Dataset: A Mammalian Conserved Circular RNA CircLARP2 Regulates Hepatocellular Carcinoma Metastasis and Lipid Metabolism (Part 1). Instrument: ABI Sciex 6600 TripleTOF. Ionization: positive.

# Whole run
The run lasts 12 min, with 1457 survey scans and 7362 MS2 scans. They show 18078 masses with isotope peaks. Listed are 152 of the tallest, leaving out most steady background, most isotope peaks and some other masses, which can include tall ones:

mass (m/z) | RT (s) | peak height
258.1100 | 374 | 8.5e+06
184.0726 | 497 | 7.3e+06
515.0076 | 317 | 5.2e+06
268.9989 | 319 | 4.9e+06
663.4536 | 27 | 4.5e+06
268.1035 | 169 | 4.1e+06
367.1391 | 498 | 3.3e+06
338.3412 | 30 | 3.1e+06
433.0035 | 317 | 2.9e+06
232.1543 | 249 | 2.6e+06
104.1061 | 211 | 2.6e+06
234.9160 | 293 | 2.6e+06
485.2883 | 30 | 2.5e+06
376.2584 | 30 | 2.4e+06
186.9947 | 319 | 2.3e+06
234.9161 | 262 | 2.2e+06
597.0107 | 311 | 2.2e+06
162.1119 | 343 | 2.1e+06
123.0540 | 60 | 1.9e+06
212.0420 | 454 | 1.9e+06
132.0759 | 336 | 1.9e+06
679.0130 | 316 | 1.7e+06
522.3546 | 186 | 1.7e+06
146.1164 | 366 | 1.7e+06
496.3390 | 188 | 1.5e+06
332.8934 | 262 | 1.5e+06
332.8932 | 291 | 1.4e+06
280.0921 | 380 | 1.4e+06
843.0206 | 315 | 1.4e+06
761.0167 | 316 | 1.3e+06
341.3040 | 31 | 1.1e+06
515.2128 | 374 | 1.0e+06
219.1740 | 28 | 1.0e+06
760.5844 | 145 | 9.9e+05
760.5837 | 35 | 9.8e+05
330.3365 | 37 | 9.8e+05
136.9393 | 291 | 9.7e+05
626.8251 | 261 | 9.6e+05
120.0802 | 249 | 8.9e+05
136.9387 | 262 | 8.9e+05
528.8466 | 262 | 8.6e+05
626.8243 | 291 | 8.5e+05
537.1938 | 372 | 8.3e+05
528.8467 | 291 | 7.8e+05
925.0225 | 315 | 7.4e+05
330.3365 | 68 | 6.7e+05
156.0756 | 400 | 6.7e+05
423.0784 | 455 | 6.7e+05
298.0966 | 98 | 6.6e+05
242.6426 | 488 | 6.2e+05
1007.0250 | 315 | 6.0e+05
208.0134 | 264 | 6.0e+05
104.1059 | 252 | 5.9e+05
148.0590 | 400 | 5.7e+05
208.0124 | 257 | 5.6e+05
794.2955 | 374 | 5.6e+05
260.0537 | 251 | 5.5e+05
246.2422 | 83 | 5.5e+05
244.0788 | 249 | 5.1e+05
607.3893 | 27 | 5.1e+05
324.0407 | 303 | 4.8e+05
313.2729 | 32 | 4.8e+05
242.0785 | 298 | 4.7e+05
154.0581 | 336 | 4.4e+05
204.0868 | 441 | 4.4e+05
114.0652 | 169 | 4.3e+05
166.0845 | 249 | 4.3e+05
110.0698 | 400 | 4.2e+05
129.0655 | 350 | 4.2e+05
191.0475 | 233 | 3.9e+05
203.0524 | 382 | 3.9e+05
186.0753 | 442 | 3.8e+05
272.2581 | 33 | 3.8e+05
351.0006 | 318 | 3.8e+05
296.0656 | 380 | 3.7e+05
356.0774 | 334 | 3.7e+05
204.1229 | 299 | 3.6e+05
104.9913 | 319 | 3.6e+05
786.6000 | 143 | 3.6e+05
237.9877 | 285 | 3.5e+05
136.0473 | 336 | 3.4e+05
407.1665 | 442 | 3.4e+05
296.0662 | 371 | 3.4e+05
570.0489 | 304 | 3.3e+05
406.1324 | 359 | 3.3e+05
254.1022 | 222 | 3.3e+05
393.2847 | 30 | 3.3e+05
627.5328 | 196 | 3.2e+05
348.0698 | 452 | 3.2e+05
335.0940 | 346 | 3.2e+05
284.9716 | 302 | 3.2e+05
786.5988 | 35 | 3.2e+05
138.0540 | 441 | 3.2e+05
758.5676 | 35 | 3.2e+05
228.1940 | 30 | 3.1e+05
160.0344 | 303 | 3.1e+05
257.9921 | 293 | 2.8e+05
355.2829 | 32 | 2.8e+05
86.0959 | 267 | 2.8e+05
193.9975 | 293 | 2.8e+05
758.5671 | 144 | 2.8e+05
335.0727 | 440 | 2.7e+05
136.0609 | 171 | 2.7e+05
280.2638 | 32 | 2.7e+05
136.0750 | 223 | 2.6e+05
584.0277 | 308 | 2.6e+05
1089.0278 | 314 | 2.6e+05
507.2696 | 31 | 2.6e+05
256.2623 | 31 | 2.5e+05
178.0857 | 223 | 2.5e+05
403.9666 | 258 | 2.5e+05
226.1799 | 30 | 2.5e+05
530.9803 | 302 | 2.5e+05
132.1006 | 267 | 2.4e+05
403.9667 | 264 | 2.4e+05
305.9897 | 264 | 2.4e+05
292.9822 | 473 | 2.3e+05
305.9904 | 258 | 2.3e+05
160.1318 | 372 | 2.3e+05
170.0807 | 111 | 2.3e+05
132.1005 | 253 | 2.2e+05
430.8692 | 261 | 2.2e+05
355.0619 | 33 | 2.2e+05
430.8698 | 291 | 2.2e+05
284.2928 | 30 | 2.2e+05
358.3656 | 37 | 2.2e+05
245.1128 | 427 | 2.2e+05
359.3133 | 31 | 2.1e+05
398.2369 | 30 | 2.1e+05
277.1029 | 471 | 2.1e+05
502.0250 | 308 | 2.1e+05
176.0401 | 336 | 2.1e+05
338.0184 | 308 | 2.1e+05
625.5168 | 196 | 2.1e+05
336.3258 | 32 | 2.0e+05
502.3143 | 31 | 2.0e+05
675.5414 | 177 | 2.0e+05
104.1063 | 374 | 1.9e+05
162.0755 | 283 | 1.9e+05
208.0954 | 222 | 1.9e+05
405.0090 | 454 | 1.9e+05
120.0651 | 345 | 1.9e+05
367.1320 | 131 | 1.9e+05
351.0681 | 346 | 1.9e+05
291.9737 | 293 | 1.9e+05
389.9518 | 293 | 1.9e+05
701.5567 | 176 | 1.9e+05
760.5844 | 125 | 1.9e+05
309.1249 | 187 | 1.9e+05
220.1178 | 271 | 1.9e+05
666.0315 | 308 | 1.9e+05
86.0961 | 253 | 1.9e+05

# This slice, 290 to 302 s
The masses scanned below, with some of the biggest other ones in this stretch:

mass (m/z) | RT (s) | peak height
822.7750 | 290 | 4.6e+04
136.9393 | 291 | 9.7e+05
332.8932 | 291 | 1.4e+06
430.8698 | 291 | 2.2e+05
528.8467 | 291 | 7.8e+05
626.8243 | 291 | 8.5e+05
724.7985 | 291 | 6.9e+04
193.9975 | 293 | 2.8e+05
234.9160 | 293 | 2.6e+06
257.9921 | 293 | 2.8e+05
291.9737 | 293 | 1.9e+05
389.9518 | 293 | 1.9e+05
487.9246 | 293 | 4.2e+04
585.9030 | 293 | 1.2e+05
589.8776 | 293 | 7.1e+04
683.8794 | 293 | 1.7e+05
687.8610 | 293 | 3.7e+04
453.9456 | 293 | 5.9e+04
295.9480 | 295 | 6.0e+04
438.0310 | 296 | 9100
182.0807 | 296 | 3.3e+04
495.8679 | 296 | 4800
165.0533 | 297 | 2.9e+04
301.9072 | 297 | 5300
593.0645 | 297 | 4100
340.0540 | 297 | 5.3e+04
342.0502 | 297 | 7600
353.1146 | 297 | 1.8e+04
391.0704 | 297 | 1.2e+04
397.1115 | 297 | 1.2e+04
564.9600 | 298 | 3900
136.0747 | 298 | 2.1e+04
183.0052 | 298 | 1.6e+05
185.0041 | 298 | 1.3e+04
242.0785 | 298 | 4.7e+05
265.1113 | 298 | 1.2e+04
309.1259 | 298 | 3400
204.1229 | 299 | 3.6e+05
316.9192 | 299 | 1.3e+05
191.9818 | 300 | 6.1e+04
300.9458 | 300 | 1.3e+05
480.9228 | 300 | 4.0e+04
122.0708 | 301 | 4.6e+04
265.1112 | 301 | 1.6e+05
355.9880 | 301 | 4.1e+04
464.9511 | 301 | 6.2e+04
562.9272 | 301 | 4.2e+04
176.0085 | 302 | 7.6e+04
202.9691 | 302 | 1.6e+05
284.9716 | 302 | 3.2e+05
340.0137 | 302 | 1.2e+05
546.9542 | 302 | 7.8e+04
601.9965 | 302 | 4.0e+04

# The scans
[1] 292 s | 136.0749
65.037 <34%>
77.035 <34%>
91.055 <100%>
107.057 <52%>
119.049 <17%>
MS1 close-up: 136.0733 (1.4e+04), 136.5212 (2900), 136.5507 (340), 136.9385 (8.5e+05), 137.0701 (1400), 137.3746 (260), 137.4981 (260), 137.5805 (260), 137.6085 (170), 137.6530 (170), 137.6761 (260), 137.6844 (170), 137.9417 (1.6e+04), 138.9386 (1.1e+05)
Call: Ion formula C8H10NO+; adduct and structure open. Possibly formed in the source. Much of the strong signal is not assigned to this ion.

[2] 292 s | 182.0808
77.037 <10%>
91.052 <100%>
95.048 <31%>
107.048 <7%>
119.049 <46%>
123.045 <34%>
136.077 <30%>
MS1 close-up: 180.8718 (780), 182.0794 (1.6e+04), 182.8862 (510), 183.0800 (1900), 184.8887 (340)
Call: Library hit: Tyrosine; C9H11NO3; [M+H]+; NC(Cc1ccc(O)cc1)C(=O)O.
Peak formulas, by exact mass:
136.077 C8H10NO+ tyrosine immonium
123.045 C7H7O2+ (loss of C2H5NO)
119.049 C8H7O+ (loss of CH5NO2)
107.048 C7H7O+ hydroxybenzyl
95.048 C6H7O+ (loss of C3H5NO2)

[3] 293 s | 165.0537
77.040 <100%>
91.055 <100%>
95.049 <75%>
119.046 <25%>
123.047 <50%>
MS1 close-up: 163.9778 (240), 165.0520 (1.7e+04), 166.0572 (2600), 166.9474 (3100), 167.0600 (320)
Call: Ion formula C9H9O3+; adduct and structure open. (p = 1.00).
Peak formulas, by exact mass:
95.049 C6H7O+ (loss of C3H2O2)
91.055 C7H7+ (loss of C2H2O3)

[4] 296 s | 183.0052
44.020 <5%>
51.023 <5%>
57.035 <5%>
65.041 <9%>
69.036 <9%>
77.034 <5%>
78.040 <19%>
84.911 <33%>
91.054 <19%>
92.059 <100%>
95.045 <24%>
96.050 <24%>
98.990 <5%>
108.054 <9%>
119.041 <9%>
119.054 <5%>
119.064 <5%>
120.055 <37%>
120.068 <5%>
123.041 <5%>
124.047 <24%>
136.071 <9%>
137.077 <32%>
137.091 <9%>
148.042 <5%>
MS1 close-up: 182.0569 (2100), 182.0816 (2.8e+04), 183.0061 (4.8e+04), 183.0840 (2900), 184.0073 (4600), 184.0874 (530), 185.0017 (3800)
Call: Best ion formula, uncertain: C6H8KO4+. This ion alone may not settle the call. Much of the strong signal is not assigned to this ion.

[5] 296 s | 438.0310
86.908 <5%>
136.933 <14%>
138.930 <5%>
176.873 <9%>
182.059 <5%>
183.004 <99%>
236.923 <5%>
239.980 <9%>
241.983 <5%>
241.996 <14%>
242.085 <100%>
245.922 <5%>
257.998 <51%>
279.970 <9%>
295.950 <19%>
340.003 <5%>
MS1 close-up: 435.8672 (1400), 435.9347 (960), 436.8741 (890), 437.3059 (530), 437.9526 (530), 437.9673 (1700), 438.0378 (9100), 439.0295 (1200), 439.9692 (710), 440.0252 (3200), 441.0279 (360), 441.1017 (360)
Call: Ranked ion formulas (unconfirmed): C12H19NNaO11P2+ 0.33.

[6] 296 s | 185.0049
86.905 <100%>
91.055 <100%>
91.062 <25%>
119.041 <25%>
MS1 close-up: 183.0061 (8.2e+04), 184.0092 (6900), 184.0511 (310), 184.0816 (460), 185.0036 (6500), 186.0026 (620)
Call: Reads as inorganic or metal-containing ion. A better scan would help confirm this. (p = 0.78)

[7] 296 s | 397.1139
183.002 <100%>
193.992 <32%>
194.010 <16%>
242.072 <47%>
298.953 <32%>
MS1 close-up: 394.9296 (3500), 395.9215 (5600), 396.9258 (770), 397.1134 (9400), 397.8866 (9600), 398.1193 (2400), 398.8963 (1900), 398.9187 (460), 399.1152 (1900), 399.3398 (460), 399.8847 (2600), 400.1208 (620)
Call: Ranked ion formulas (unconfirmed): C20H21N4OS2+ 0.21.

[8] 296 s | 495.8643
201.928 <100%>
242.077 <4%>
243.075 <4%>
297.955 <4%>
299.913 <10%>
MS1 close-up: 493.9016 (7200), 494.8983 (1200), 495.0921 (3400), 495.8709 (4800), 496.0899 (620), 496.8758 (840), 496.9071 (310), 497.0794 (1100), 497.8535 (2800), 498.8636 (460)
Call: Reads as inorganic or metal-containing ion. (p = 0.65)

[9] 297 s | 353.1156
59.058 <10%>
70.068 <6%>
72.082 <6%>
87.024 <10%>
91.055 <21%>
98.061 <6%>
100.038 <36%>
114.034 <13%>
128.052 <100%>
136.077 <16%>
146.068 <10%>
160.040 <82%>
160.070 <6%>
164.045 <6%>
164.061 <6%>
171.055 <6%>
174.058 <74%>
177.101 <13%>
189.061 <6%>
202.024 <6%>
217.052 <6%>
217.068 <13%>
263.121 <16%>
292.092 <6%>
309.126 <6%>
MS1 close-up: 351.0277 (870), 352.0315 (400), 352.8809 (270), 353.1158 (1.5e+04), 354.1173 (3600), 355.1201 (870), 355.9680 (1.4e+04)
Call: Ion C16H21N2O5S+, likely [M+H]+ of C16H20N2O5S; structure open. (p = 0.95).
Chance of each structure for C16H20N2O5S [M+H]+:
Benzylpenicilloic acid, CC1(C)SC(C(NC(=O)Cc2ccccc2)C(=O)O)NC1C(=O)O: 0.52
CC1(C)C(C(=O)O)N2C(=O)C(NC(=O)Cc3ccccc3)C2[SH]1O: 0.07
not listed: 0.41
Peak formulas, by exact mass:
309.126 C15H21N2O3S+ (loss of CO2)
263.121 C14H19N2OS+ (loss of C2H2O4)
217.068 C13H13OS+ (loss of C3H8N2O4)
217.052 C9H13O4S+ (loss of C7H8N2O)
177.101 C10H13N2O+ (loss of C6H8O4S)
174.058 C7H12NO2S+ (loss of C9H9NO3)
171.055 C10H7N2O+ (loss of C6H14O4S)
160.040 C9H6NO2+ (loss of C7H15NO3S)
128.052 C6H10NS+
100.038 C4H6NO2+
98.061 C5H8NO+
91.055 C7H7+
72.082 C4H10N+

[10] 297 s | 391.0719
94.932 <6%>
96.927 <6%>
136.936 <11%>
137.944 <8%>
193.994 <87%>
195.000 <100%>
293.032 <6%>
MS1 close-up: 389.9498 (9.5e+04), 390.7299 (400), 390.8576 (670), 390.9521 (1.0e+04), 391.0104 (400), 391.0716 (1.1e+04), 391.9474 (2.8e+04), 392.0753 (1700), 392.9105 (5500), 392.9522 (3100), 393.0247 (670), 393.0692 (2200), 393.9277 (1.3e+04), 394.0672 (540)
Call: Elutes with scan 9, and the two masses fit one molecule, C16H20N2O5S, as [M+H]+ there and [M+K]+ here. Tentatively Benzylpenicilloic acid, CC1(C)SC(C(NC(=O)Cc2ccccc2)C(=O)O)NC1C(=O)O (C16H20N2O5S, [M+K]+). (p = 0.65) Class: Carboxylic acids and derivatives. This ion alone may not settle the call. The spectrum may be mixed.
Peak formulas, by exact mass:
293.032 C14H10KN2O3+

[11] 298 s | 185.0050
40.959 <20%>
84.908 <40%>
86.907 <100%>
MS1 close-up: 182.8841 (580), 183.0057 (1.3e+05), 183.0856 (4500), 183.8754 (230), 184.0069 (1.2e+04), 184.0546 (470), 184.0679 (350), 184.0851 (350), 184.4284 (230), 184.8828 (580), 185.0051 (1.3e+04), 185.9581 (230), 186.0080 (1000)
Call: Reads as inorganic or metal-containing ion. (p = 0.80)

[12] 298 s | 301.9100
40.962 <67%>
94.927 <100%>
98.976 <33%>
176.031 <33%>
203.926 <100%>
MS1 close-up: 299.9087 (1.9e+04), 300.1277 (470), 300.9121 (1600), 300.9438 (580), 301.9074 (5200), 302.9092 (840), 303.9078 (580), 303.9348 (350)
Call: Reads as inorganic or metal-containing ion. (p = 0.65)

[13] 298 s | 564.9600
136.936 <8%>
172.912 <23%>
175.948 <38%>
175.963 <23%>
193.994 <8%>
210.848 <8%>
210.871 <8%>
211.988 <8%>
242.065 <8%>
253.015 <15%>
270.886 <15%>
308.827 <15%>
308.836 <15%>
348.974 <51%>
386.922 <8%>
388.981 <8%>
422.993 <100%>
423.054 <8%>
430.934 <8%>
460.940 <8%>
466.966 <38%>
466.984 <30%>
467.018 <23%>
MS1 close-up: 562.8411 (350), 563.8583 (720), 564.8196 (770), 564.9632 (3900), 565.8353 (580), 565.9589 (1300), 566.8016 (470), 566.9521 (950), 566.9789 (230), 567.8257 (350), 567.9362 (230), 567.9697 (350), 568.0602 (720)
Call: Reads as inorganic or metal-containing ion. (p = 0.65)

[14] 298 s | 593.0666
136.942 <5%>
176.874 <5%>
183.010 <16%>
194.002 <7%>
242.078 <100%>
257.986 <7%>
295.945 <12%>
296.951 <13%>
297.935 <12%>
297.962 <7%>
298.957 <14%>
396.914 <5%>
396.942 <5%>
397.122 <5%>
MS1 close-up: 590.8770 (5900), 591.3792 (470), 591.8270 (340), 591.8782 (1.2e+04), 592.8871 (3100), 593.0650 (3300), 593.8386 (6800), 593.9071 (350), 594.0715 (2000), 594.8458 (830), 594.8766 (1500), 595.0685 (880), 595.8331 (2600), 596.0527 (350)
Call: Reads as inorganic or metal-containing ion. (p = 0.65)

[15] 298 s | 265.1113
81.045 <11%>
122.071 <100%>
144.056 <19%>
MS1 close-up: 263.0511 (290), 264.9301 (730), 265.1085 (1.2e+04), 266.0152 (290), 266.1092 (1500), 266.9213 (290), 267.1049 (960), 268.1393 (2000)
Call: Ion formula C12H17N4OS+; adduct and structure open. (p = 0.99). Class: Diazines.
Peak formulas, by exact mass:
144.056 C8H6N3+ (loss of C4H11NOS)
122.071 C6H8N3+ (loss of C6H9NOS)
81.045 C4H5N2+ (loss of C8H12N2OS)

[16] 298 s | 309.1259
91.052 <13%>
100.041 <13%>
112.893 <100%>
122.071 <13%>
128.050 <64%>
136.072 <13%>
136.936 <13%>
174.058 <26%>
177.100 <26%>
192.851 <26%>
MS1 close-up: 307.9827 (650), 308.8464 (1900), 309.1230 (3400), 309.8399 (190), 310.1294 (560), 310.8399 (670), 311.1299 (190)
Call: Best ion formula, uncertain: C15H21N2O3S+. Much of the strong signal is not assigned to this ion.

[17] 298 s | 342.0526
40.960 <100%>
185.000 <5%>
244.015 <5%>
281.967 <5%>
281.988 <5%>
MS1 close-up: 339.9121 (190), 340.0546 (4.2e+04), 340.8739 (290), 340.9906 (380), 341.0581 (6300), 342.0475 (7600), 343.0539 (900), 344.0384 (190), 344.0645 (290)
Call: Reads as inorganic or metal-containing ion. (p = 0.65)

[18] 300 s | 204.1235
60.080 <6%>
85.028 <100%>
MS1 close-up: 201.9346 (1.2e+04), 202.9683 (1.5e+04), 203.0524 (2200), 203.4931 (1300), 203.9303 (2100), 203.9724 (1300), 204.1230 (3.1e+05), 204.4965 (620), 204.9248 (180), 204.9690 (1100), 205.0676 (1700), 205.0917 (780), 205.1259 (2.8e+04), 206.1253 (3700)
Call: Putatively Acetylcarnitine (C9H17NO4, [M+H]+): C(=O)([O-])CC(C[N+](C)(C)C)OC(C)=O Shorthand CAR 2:0.
Peak formulas, by exact mass:
85.028 C4H5O2+ acylcarnitine marker
60.080 C3H10N+ protonated trimethylamine

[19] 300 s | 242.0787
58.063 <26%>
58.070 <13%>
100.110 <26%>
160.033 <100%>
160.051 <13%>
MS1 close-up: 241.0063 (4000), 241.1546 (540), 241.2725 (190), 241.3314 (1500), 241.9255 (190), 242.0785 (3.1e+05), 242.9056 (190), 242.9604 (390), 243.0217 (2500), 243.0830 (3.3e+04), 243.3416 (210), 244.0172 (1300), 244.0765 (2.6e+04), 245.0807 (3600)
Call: Appears at about the same time as scan 18, and together they fit one molecule, C9H17NO4, as [M+H]+ there and [M+K]+ here. That would make the ion C9H17KNO4+.

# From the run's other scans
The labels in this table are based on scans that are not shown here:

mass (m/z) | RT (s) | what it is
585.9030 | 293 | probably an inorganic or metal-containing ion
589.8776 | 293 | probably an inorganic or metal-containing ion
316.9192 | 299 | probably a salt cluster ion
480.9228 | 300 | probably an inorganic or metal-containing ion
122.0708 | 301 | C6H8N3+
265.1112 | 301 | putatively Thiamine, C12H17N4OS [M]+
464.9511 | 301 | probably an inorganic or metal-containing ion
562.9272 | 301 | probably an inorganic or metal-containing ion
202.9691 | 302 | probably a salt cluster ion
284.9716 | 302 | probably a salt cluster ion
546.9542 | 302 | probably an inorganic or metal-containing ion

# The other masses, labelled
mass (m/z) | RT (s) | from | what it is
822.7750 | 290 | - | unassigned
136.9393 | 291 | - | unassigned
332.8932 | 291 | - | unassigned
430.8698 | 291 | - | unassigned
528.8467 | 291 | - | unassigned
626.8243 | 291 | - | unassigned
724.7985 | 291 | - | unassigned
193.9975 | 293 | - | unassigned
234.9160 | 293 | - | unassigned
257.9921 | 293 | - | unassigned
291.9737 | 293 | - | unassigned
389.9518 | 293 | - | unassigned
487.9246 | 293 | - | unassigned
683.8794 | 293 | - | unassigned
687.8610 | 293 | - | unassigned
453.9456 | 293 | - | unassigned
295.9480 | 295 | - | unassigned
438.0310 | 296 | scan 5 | unassigned
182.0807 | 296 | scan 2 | putatively Tyrosine, C9H11NO3 [M+H]+
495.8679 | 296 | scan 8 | probably an inorganic or metal-containing ion
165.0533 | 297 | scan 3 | C9H9O3+
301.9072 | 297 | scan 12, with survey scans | probably an isotope peak of 299.9083
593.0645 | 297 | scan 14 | probably an inorganic or metal-containing ion
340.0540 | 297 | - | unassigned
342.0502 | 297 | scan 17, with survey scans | probably an isotope peak of 340.0540
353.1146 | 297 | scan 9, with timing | probably [M+H]+ of the molecule that gives 391.0704 (tentatively Benzylpenicilloic acid)
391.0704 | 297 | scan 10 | tentatively Benzylpenicilloic acid, C16H20N2O5S [M+K]+ (the spectrum may be mixed)
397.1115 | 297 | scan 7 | unassigned
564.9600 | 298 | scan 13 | probably an inorganic or metal-containing ion
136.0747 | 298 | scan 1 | probably C8H10NO+ (the spectrum may be mixed)
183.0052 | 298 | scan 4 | tentatively C6H8KO4+ (the spectrum may be mixed)
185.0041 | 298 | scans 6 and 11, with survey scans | probably an isotope peak of 183.0052
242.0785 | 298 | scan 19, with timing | probably [M+K]+ of the molecule that gives 204.1229 (putatively Acetylcarnitine)
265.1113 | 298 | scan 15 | C12H17N4OS+
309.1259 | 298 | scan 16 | tentatively C15H21N2O3S+ (the spectrum may be mixed)
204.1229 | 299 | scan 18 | putatively Acetylcarnitine, C9H17NO4 [M+H]+
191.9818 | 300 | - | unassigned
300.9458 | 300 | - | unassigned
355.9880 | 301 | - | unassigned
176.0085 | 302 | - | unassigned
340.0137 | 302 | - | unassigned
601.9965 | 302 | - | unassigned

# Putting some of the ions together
- At 297 s, 2 masses probably come from one molecule, tentatively Benzylpenicilloic acid (C16H20N2O5S): 391.0704 [M+K]+ and 353.1146 [M+H]+.
- At 299 s, 2 masses probably come from one molecule, putatively Acetylcarnitine (C9H17NO4): 204.1229 [M+H]+ and 242.0785 [M+K]+.